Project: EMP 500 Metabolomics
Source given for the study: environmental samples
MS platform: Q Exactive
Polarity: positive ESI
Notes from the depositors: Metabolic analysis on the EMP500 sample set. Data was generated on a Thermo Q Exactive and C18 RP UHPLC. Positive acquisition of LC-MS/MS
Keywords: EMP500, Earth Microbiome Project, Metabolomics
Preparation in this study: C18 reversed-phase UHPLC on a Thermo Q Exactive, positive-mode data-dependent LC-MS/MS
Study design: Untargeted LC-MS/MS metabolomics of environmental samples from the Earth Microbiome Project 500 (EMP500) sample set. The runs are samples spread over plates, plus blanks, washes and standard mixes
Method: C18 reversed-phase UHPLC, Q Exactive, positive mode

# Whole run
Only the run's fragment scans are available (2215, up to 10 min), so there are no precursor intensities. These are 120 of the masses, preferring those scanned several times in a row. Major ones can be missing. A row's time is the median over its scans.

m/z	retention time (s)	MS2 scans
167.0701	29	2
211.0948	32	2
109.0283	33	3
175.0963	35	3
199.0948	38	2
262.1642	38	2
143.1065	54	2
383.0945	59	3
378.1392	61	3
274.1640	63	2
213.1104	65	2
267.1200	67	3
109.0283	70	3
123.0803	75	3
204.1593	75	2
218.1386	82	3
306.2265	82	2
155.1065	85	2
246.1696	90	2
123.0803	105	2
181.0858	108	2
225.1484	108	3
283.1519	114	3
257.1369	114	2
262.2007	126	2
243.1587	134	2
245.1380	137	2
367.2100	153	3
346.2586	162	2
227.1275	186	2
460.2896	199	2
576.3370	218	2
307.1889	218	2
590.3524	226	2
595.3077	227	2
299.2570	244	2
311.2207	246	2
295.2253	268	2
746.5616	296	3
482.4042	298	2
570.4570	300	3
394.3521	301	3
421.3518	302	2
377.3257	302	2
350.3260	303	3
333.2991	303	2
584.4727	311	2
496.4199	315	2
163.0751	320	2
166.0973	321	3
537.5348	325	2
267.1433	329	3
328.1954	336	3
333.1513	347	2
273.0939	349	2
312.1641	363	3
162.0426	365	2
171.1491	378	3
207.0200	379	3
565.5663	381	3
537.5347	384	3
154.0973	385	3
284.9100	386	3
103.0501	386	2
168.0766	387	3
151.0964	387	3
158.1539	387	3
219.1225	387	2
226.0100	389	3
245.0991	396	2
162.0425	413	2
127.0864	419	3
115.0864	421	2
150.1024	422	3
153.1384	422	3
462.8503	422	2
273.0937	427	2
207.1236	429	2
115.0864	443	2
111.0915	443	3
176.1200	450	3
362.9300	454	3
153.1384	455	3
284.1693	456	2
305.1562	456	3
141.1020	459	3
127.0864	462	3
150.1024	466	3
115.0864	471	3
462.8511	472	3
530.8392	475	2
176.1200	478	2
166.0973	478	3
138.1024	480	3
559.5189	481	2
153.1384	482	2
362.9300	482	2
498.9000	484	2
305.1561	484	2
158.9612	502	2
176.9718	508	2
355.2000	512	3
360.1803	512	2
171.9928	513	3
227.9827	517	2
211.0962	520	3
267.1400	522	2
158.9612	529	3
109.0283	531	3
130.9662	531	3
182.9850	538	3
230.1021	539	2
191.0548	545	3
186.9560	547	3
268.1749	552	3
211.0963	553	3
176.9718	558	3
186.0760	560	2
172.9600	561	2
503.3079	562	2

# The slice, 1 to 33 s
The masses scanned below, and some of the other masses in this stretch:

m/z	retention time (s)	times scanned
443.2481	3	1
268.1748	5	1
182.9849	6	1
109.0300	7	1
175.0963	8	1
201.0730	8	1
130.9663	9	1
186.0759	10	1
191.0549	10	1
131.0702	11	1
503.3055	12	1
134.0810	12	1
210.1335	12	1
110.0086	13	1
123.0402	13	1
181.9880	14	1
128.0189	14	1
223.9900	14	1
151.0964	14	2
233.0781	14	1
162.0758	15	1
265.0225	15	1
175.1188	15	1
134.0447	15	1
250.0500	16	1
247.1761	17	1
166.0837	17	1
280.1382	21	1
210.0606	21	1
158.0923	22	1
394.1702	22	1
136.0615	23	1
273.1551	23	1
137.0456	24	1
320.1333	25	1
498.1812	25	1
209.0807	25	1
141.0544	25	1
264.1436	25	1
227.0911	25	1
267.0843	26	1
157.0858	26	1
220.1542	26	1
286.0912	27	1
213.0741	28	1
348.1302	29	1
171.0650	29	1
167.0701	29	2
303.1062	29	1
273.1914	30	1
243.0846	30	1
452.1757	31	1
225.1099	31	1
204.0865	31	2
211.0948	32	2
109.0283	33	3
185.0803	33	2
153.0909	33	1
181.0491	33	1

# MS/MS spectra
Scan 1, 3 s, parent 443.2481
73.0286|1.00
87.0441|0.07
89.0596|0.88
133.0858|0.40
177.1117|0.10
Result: Likely formula C19H38O11 ([M+H]+, ion C19H39O11+).
Peak formulas, by exact mass:
  177.1117 = C8H17O4+
  133.0858 = C6H13O3+
  89.0596 = C4H9O2+
  87.0441 = C4H7O2+
  73.0286 = C3H5O2+
Possible structures for C19H38O11 [M+H]+ (probability):
  O=COCCOCCOCCOCCOCCOCCOCCOCCOCCO (in silico) (17%)
  O=C(O)CCOCCOCCOCCOCCOCCOCCOCCOCCO (5%)
  other (78%)

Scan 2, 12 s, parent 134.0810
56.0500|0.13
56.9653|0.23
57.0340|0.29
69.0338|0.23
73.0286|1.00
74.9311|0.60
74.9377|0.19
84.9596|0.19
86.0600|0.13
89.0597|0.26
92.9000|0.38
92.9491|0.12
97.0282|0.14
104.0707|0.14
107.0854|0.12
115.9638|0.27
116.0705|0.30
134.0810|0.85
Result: Ion formula C5H12NO3+; adduct and structure open.
Peak formulas, by exact mass:
  134.0810 = C5H12NO3+ (precursor)
  116.0705 = C5H10NO2+ loss of H2O
  104.0707 = C4H10NO2+ loss of CH2O
  89.0597 = C4H9O2+ loss of CH3NO
  86.0600 = C4H8NO+ loss of CH4O2
  73.0286 = C3H5O2+ loss of C2H7NO
  69.0338 = C4H5O+
  57.0340 = C3H5O+ loss of C2H7NO2
  56.0500 = C3H6N+ loss of C2H6O3

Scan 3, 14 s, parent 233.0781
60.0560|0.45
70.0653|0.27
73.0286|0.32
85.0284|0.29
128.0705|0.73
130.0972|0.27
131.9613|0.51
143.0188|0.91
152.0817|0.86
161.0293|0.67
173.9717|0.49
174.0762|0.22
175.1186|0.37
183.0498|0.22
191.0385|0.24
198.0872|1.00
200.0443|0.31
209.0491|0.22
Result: By mass alone: 152.0817 C7H10N3O+, 130.0972 C5H12N3O+, 128.0705 C6H10NO2+, 85.0284 C4H5O2+, 73.0286 C3H5O2+, 70.0653 C4H8N+. No formula scored well. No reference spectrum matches.

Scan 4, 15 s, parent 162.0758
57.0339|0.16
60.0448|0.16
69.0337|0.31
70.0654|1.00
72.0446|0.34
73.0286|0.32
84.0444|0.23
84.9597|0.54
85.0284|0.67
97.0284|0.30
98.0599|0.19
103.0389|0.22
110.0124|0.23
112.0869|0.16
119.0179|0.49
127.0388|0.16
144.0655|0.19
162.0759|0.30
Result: Ion formula C6H12NO4+; adduct and structure open.
Peak formulas, by exact mass:
  162.0759 = C6H12NO4+ (precursor)
  144.0655 = C6H10NO3+ loss of H2O
  127.0388 = C6H7O3+ loss of H2O + NH3
  103.0389 = C4H7O3+ loss of C2H5NO
  98.0599 = C5H8NO+ loss of CH2O2 + H2O
  97.0284 = C5H5O2+
  85.0284 = C4H5O2+ loss of C2H7NO2
  84.0444 = C4H6NO+ loss of C2H6O3
  73.0286 = C3H5O2+ loss of C3H7NO2
  72.0446 = C3H6NO+ loss of C3H6O3
  70.0654 = C4H8N+ loss of C2H4O4
  69.0337 = C4H5O+ loss of C2H7NO3
  60.0448 = C2H6NO+
  57.0339 = C3H5O+
Possible structures for C6H13NO5 [M+H-H2O]+ (probability):
  3-amino-3-deoxy-glucopyranose, NC1C(O)C(O)OC(CO)C1O (14%)
  2-amino-6-(hydroxymethyl)oxane-3,4,5-triol, NC1OC(CO)C(O)C(O)C1O (8%)
  4-deoxy-4-amino-beta-glucose, NC1C(CO)OC(O)C(O)C1O (3%)
  Glucosamine, NC1C(O)OC(CO)C(O)C1O (3%)
  other (72%)

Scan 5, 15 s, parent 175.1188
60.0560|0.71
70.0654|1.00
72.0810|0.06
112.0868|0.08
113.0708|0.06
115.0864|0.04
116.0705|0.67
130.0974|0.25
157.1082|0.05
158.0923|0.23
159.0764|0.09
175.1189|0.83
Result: Arginine, C6H14N4O2, [M+H]+, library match (level 2). SMILES N=C(N)NCCCC(N)C(=O)O.
Peak formulas, by exact mass:
  175.1189 = C6H15N4O2+ (precursor)
  158.0923 = C6H12N3O2+ loss of NH3
  157.1082 = C6H13N4O+ loss of H2O
  130.0974 = C5H12N3O+ loss of CH3NO
  116.0705 = C5H10NO2+ from *CCCC(N)C(=O)O
  115.0864 = C5H11N2O+ loss of CH4N2O
  113.0708 = C5H9N2O+ loss of CH6N2O
  112.0868 = C5H10N3+ loss of CH5NO2
  72.0810 = C4H10N+
  70.0654 = C4H8N+

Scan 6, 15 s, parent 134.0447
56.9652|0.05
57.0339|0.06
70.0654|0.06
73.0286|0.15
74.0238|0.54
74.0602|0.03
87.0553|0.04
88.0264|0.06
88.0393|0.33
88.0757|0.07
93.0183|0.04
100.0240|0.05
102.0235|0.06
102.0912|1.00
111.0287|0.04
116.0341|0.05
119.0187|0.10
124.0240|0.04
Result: Likely formula C4H7NO4 ([M+H]+, ion C4H8NO4+).

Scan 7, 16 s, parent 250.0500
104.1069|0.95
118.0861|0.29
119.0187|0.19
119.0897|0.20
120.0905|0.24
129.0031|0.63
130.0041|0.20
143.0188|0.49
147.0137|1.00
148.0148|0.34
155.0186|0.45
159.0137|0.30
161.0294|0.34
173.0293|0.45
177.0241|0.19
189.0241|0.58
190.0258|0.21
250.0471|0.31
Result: By mass alone: 118.0861 C5H12NO2+. No formula scored well. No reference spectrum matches.

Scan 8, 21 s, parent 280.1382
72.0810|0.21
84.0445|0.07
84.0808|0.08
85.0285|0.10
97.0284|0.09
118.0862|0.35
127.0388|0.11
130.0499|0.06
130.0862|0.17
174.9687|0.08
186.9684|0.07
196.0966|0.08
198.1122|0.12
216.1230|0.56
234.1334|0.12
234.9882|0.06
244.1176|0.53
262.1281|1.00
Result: Likely formula C11H21NO7 ([M+H]+, ion C11H22NO7+). Likely class: Carboxylic acids and derivatives.
Peak formulas, by exact mass:
  262.1281 = C11H20NO6+ loss of H2O
  244.1176 = C11H18NO5+ loss of 2 H2O
  234.1334 = C10H20NO5+ loss of CH2O2
  216.1230 = C10H18NO4+ loss of CH2O2 + H2O
  198.1122 = C10H16NO3+
  196.0966 = C10H14NO3+
  130.0862 = C6H12NO2+
  130.0499 = C5H8NO3+
  127.0388 = C6H7O3+
  118.0862 = C5H12NO2+
  97.0284 = C5H5O2+
  85.0285 = C4H5O2+
  84.0808 = C5H10N+
  84.0445 = C4H6NO+
  72.0810 = C4H10N+
Possible structures for C11H21NO7 [M+H]+ (probability):
  N-(1-Deoxy-1-fructosyl)valine, CC(C)C(NCC1(O)OC(CO)C(O)C1O)C(=O)O (15%)
  CC(C)C(NCC(=O)C(O)C(O)C(O)CO)C(=O)O (8%)
  N-(1-deoxy-fructopyranos-1-yl)-valine betaine, CC(C)C(NCC1(O)OCC(O)C(O)C1O)C(=O)O (7%)
  other (70%)

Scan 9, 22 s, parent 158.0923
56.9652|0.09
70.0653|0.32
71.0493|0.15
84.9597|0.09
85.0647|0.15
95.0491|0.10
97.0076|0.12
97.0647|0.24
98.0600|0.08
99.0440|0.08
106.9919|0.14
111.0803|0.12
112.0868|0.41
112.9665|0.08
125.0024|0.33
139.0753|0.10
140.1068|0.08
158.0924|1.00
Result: Likely formula C6H11N3O2 ([M+H]+, ion C6H12N3O2+).

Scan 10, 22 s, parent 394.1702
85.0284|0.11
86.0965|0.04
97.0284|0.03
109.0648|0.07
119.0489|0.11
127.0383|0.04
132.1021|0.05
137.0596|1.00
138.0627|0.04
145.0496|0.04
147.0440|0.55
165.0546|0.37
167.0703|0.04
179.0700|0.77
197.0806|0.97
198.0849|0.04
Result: Likely formula C16H24O10 ([M+NH4]+, ion C16H28NO10+).
Peak formulas, by exact mass:
  197.0806 = C10H13O4+
  179.0700 = C10H11O3+
  167.0703 = C9H11O3+
  165.0546 = C9H9O3+
  147.0440 = C9H7O2+
  137.0596 = C8H9O2+
  119.0489 = C8H7O+
  109.0648 = C7H9O+
  85.0284 = C4H5O2+
Possible structures for C16H24O10 [M+NH4]+ (probability):
  Guaiacylglycerol 2-glucoside, COc1cc(C(O)C(CO)OC2OC(CO)C(O)C(O)C2O)ccc1O (6%)
  COc1cc(C(O)C(O)CO)ccc1OC1OC(CO)C(O)C(O)C1O (6%)
  other (88%)

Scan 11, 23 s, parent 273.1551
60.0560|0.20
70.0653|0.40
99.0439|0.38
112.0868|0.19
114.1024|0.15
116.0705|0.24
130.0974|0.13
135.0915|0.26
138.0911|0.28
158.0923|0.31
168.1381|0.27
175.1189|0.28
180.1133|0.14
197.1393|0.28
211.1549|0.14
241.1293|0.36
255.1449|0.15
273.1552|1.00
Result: Likely formula C11H20N4O4 ([M+H]+, ion C11H21N4O4+).
Peak formulas, by exact mass:
  273.1552 = C11H21N4O4+ (precursor)
  255.1449 = C11H19N4O3+ loss of H2O
  241.1293 = C10H17N4O3+ loss of CH4O
  211.1549 = C10H19N4O+ loss of CH2O3
  197.1393 = C9H17N4O+ loss of C2H4O3
  180.1133 = C9H14N3O+ loss of C2H7NO3
  175.1189 = C6H15N4O2+ loss of C5H6O2
  168.1381 = C10H18NO+
  158.0923 = C6H12N3O2+
  138.0911 = C8H12NO+
  135.0915 = C8H11N2+
  130.0974 = C5H12N3O+
  116.0705 = C5H10NO2+
  114.1024 = C5H12N3+
  112.0868 = C5H10N3+
  99.0439 = C5H7O2+
  70.0653 = C4H8N+
Possible structures for C11H20N4O4 [M+H]+ (probability):
  CC(=O)CCC(=O)NC(CCCNC(=N)N)C(=O)O (in silico) (12%)
  other (88%)

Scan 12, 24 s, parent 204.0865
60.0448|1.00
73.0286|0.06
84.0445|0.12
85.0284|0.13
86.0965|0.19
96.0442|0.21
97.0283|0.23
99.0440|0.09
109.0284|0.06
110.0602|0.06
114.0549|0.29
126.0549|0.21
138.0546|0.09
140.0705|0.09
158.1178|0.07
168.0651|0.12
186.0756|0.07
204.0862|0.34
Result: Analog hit: Kanosamine | NC(C(O)C=O)C(O)C(O)CO | [M+H-H2O]+ | delta +42.0106 | +C2H2O. (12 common, 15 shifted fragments) That gives C8H14NO5+. The formula is firmer than the structure.
Peak formulas, by exact mass:
  204.0862 = C8H14NO5+ (precursor)
  186.0756 = C8H12NO4+ loss of H2O
  168.0651 = C8H10NO3+ loss of 2 H2O
  140.0705 = C7H10NO2+ loss of CH2O2 + H2O
  138.0546 = C7H8NO2+
  126.0549 = C6H8NO2+ loss of C2H6O3
  114.0549 = C5H8NO2+ loss of C3H6O3
  110.0602 = C6H8NO+ loss of C2H6O4
  109.0284 = C6H5O2+
  99.0440 = C5H7O2+
  97.0283 = C5H5O2+
  96.0442 = C5H6NO+
  85.0284 = C4H5O2+
  84.0445 = C4H6NO+
  73.0286 = C3H5O2+
  60.0448 = C2H6NO+

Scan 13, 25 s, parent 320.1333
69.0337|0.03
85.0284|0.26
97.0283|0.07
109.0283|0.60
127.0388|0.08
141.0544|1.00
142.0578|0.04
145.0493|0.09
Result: Ion formula C13H22NO8+; adduct and structure open.
Peak formulas, by exact mass:
  145.0493 = C6H9O4+
  141.0544 = C7H9O3+
  127.0388 = C6H7O3+
  109.0283 = C6H5O2+
  97.0283 = C5H5O2+
  85.0284 = C4H5O2+

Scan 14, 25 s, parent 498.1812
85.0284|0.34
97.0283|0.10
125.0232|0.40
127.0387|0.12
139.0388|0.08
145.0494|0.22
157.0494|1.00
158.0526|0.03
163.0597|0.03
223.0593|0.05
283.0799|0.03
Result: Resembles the [M+NH4]+ spectrum of Orcinol gentiobioside (Cc1cc(O)cc(OC2OC(COC3OC(CO)C(O)C(O)C3O)C(O)C(O)C2O)c1, m/z 466.1919); the precursor differs by +O2. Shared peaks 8, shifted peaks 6. Likely C19H28O14, observed as [M+NH4]+. Reads as two more oxygens. The formula is firmer than the structure.
Peak formulas, by exact mass:
  223.0593 = C11H11O5+
  163.0597 = C6H11O5+
  157.0494 = C7H9O4+
  145.0494 = C6H9O4+
  139.0388 = C7H7O3+
  127.0387 = C6H7O3+
  97.0283 = C5H5O2+
  85.0284 = C4H5O2+

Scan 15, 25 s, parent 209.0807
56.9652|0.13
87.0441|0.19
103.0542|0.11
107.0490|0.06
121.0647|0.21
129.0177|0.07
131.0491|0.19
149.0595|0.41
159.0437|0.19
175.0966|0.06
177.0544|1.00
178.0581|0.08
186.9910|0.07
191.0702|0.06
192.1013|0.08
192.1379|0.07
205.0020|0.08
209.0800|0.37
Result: Ion formula C11H13O4+; adduct and structure open.
Peak formulas, by exact mass:
  209.0800 = C11H13O4+ (precursor)
  191.0702 = C11H11O3+ loss of H2O
  177.0544 = C10H9O3+ loss of CH4O
  159.0437 = C10H7O2+
  149.0595 = C9H9O2+ loss of C2H4O2
  131.0491 = C9H7O+ loss of C2H6O3
  129.0177 = C5H5O4+ loss of C6H8
  121.0647 = C8H9O+ loss of C3H4O3
  107.0490 = C7H7O+
  103.0542 = C8H7+
  87.0441 = C4H7O2+

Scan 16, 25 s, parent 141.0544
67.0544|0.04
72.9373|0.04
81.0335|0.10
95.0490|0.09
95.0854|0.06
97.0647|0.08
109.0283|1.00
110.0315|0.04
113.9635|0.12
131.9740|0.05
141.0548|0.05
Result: Likely formula C7H8O3 ([M+H]+, ion C7H9O3+).
Peak formulas, by exact mass:
  141.0548 = C7H9O3+ (precursor)
  109.0283 = C6H5O2+ loss of CH4O
  97.0647 = C6H9O+ loss of CO2
  95.0490 = C6H7O+ loss of CH2O2
  81.0335 = C5H5O+ loss of C2H4O2
Possible structures for C7H8O3 [M+H]+ (probability):
  2-Methoxyhydroquinone, COc1cc(O)ccc1O (14%)
  3-Methoxycatechol, COc1cccc(O)c1O (5%)
  4-methoxybenzene-1,3-diol, COc1ccc(O)cc1O (5%)
  2-methoxyresorcinol, COc1c(O)cccc1O (4%)
  methyl (2E,4E)-6-oxohexa-2,4-dienoate, COC(=O)C=CC=CC=O (4%)
  other (68%)

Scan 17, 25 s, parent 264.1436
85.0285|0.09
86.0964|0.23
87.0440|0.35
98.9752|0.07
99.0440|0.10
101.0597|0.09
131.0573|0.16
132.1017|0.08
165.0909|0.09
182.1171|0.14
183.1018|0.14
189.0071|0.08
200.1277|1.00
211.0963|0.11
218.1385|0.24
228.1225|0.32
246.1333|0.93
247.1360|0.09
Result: Likely formula C11H21NO6 ([M+H]+, ion C11H22NO6+). Likely class: Carboxylic acids and derivatives.
Peak formulas, by exact mass:
  246.1333 = C11H20NO5+ loss of H2O
  228.1225 = C11H18NO4+ loss of 2 H2O
  218.1385 = C10H20NO4+ loss of CH2O2
  211.0963 = C11H15O4+ loss of 2 H2O + NH3
  200.1277 = C10H18NO3+ loss of CH2O2 + H2O
  183.1018 = C10H15O3+
  182.1171 = C10H16NO2+
  165.0909 = C10H13O2+
  132.1017 = C6H14NO2+
  101.0597 = C5H9O2+
  99.0440 = C5H7O2+
  87.0440 = C4H7O2+
  86.0964 = C5H12N+
  85.0285 = C4H5O2+
Possible structures for C11H21NO6 [M+H]+ (probability):
  CC(C)CC(NCC(=O)C(O)C(O)CO)C(=O)O (19%)
  CC(C)CC(NCC1(O)OCC(O)C1O)C(=O)O (in silico) (6%)
  other (75%)

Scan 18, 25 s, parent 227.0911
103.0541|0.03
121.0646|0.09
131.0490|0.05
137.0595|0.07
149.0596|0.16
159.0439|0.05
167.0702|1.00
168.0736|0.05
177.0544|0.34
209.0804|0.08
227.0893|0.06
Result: Likely formula C11H14O5 ([M+H]+, ion C11H15O5+).
Peak formulas, by exact mass:
  227.0893 = C11H15O5+ (precursor)
  209.0804 = C11H13O4+ loss of H2O
  177.0544 = C10H9O3+
  167.0702 = C9H11O3+ loss of C2H4O2
  159.0439 = C10H7O2+
  149.0596 = C9H9O2+ loss of C2H6O3
  137.0595 = C8H9O2+ loss of C3H6O3
  131.0490 = C9H7O+
  121.0646 = C8H9O+

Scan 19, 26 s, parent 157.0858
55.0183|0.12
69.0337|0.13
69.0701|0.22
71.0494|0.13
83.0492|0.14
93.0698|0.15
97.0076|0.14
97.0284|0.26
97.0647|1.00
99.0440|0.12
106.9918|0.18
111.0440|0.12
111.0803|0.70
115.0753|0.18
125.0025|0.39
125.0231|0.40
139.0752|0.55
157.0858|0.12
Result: Ion formula C8H13O3+; adduct and structure open.
Peak formulas, by exact mass:
  157.0858 = C8H13O3+ (precursor)
  139.0752 = C8H11O2+ loss of H2O
  115.0753 = C6H11O2+ loss of C2H2O
  111.0803 = C7H11O+ loss of CH2O2
  111.0440 = C6H7O2+ loss of C2H6O
  99.0440 = C5H7O2+ loss of C3H6O
  97.0647 = C6H9O+ loss of C2H4O2
  97.0284 = C5H5O2+ loss of C3H8O
  93.0698 = C7H9+ loss of CH2O2 + H2O
  83.0492 = C5H7O+ loss of C3H6O2
  71.0494 = C4H7O+ loss of C4H6O2
  69.0701 = C5H9+ loss of C3H4O3
  69.0337 = C4H5O+ loss of C4H8O2
  55.0183 = C3H3O+

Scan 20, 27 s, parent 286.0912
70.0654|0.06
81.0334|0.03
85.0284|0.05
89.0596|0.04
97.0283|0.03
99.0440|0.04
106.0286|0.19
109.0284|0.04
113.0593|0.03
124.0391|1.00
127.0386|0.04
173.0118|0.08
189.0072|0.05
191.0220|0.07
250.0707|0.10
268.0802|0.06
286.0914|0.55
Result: Ion formula C12H16NO7+; adduct and structure open.
Peak formulas, by exact mass:
  286.0914 = C12H16NO7+ (precursor)
  250.0707 = C12H12NO5+ loss of 2 H2O
  124.0391 = C6H6NO2+
  109.0284 = C6H5O2+
  106.0286 = C6H4NO+
  89.0596 = C4H9O2+
  85.0284 = C4H5O2+
  70.0654 = C4H8N+
Possible structures (probability):
  Buchananine, O=C(OCC1OC(O)C(O)C(O)C1O)c1cccnc1 as [M+H]+ (25%)
  O=CC(O)C(O)C(O)C(O)COC(=O)c1ccncc1 as [M+H]+ (6%)
  O=CC(O)C(O)C(O)C(O)COC(=O)c1cccnc1 as [M+H]+ (5%)
  N-Glucosylnicotinate, O=C(O)c1ccc[n+](C2OC(CO)C(O)C(O)C2O)c1 as [M]+ (3%)
  other (61%)

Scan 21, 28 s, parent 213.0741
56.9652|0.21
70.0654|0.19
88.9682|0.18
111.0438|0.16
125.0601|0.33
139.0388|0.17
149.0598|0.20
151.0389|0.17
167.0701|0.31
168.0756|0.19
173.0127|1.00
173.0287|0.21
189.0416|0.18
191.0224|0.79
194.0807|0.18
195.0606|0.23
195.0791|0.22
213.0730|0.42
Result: By mass alone: 139.0388 C7H7O3+, 111.0438 C6H7O2+, 70.0654 C4H8N+. No formula scored well. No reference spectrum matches.

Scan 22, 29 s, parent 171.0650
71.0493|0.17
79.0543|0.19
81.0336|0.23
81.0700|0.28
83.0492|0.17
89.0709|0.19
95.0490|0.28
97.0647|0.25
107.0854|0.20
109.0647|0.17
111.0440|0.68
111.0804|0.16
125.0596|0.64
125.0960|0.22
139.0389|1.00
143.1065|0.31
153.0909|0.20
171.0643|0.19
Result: Likely formula C8H10O4 ([M+H]+, ion C8H11O4+).
Peak formulas, by exact mass:
  171.0643 = C8H11O4+ (precursor)
  139.0389 = C7H7O3+ loss of CH4O
  125.0596 = C7H9O2+ loss of CH2O2
  111.0440 = C6H7O2+ loss of C2H4O2
  109.0647 = C7H9O+ loss of CH2O3
  97.0647 = C6H9O+ loss of C2H2O3
  95.0490 = C6H7O+ loss of C2H4O3
  83.0492 = C5H7O+ loss of C3H4O3
  81.0700 = C6H9+ loss of C2H2O4
  81.0336 = C5H5O+ loss of C3H6O3
  79.0543 = C6H7+ loss of C2H4O4
  71.0493 = C4H7O+

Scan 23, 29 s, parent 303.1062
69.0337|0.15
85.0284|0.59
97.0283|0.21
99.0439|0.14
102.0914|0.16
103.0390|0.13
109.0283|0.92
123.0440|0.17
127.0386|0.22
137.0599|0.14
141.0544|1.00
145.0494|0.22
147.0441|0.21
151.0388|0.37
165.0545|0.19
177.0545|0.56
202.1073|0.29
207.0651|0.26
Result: Likely formula C13H18O8 ([M+H]+, ion C13H19O8+).
Peak formulas, by exact mass:
  207.0651 = C11H11O4+
  177.0545 = C10H9O3+
  165.0545 = C9H9O3+
  151.0388 = C8H7O3+
  147.0441 = C9H7O2+
  145.0494 = C6H9O4+
  141.0544 = C7H9O3+
  137.0599 = C8H9O2+
  127.0386 = C6H7O3+
  123.0440 = C7H7O2+
  109.0283 = C6H5O2+
  103.0390 = C4H7O3+
  99.0439 = C5H7O2+
  97.0283 = C5H5O2+
  85.0284 = C4H5O2+
  69.0337 = C4H5O+
Possible structures for C13H18O8 [M+H]+ (probability):
  Tachioside, COc1cc(OC2OC(CO)C(O)C(O)C2O)ccc1O (19%)
  other (81%)

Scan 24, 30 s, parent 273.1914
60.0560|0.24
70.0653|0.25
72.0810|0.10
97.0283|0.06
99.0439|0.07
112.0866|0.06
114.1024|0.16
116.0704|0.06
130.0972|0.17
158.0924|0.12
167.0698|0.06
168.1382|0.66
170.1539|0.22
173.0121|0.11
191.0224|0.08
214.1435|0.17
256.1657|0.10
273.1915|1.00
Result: Likely formula C12H24N4O3 ([M+H]+, ion C12H25N4O3+).
Peak formulas, by exact mass:
  273.1915 = C12H25N4O3+ (precursor)
  256.1657 = C12H22N3O3+ loss of NH3
  214.1435 = C11H20NO3+ loss of CH5N3
  170.1539 = C10H20NO+
  168.1382 = C10H18NO+
  158.0924 = C6H12N3O2+
  130.0972 = C5H12N3O+
  116.0704 = C5H10NO2+
  114.1024 = C5H12N3+
  112.0866 = C5H10N3+
  99.0439 = C5H7O2+
  97.0283 = C5H5O2+
  72.0810 = C4H10N+
  70.0653 = C4H8N+

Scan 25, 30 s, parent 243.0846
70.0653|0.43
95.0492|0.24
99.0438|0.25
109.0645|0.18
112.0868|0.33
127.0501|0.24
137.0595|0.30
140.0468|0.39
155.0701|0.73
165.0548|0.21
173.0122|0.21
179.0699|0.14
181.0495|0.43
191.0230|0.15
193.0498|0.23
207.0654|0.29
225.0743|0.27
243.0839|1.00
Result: Precursor loses H2O to 225.0743, CH2O2 + H2O to 179.0699. By mass alone: 155.0701 C8H11O3+, 127.0501 C5H7N2O2+, 112.0868 C5H10N3+, 109.0645 C7H9O+, 99.0438 C5H7O2+, 95.0492 C6H7O+, 70.0653 C4H8N+. No formula scored well. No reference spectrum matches.

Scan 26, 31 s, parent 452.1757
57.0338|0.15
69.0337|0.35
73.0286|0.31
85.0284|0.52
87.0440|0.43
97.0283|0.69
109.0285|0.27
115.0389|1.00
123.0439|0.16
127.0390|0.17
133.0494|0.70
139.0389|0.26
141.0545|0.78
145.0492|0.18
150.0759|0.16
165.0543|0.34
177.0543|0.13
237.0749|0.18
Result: Likely formula C18H26O12 ([M+NH4]+, ion C18H30NO12+).
Peak formulas, by exact mass:
  237.0749 = C12H13O5+
  177.0543 = C10H9O3+
  165.0543 = C9H9O3+
  150.0759 = C5H12NO4+
  145.0492 = C6H9O4+
  141.0545 = C7H9O3+
  139.0389 = C7H7O3+
  133.0494 = C5H9O4+
  127.0390 = C6H7O3+
  123.0439 = C7H7O2+
  115.0389 = C5H7O3+
  109.0285 = C6H5O2+
  97.0283 = C5H5O2+
  87.0440 = C4H7O2+
  85.0284 = C4H5O2+
  73.0286 = C3H5O2+
  69.0337 = C4H5O+
  57.0338 = C3H5O+

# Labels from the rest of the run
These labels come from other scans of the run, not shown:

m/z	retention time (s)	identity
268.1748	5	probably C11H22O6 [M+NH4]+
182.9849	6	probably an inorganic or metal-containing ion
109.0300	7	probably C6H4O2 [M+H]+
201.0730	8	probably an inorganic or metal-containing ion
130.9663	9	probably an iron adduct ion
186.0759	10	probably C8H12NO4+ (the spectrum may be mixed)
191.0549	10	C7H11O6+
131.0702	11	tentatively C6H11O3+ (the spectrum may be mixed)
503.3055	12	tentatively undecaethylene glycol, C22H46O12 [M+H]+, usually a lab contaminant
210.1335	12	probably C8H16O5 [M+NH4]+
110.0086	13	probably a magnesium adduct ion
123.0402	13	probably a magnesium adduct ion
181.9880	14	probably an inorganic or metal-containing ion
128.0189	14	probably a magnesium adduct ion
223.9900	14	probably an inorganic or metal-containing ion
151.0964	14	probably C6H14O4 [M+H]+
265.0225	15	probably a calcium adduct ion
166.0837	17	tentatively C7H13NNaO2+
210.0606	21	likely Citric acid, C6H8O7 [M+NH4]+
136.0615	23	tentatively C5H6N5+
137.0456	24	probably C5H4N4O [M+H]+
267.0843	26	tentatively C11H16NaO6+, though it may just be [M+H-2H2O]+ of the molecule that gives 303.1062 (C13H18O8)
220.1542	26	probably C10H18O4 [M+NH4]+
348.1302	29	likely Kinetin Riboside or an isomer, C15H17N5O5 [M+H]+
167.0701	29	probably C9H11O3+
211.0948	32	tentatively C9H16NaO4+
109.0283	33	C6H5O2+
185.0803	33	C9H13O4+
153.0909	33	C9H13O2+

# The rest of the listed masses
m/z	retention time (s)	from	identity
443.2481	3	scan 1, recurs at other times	probably C19H38O11 [M+H]+ (perhaps background, or a peak's tail)
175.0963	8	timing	probably [M+H-H2O]+ of the molecule that gives 210.1335 (C8H16O5)
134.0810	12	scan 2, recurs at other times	C5H12NO3+ (perhaps background, or a peak's tail)
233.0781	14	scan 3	not assigned
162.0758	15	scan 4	C6H12NO4+
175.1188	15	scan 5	putatively Arginine, C6H14N4O2 [M+H]+
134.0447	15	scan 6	probably C4H7NO4 [M+H]+
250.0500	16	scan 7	not assigned
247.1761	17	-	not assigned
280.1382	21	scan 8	probably C11H21NO7 [M+H]+
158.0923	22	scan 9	probably C6H11N3O2 [M+H]+
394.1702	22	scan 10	probably C16H24O10 [M+NH4]+
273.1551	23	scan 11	probably C11H20N4O4 [M+H]+
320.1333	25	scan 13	C13H22NO8+
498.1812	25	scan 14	probably C19H28O14 [M+NH4]+
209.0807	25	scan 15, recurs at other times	C11H13O4+ (perhaps background, or a peak's tail)
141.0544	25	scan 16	probably C7H8O3 [M+H]+
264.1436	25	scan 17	probably C11H21NO6 [M+H]+
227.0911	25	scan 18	probably C11H14O5 [M+H]+
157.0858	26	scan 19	C8H13O3+
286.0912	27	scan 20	C12H16NO7+
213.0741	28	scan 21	not assigned
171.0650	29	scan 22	probably C8H10O4 [M+H]+
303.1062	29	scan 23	probably C13H18O8 [M+H]+
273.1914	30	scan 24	probably C12H24N4O3 [M+H]+
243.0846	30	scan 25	not assigned
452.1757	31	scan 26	probably C18H26O12 [M+NH4]+
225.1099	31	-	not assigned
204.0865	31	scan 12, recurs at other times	C8H14NO5+ (perhaps background, or a peak's tail)
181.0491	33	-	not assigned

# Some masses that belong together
- At 12 s, 2 masses probably come from one molecule, C8H16O5: 210.1335 [M+NH4]+ and 175.0963 [M+H-H2O]+.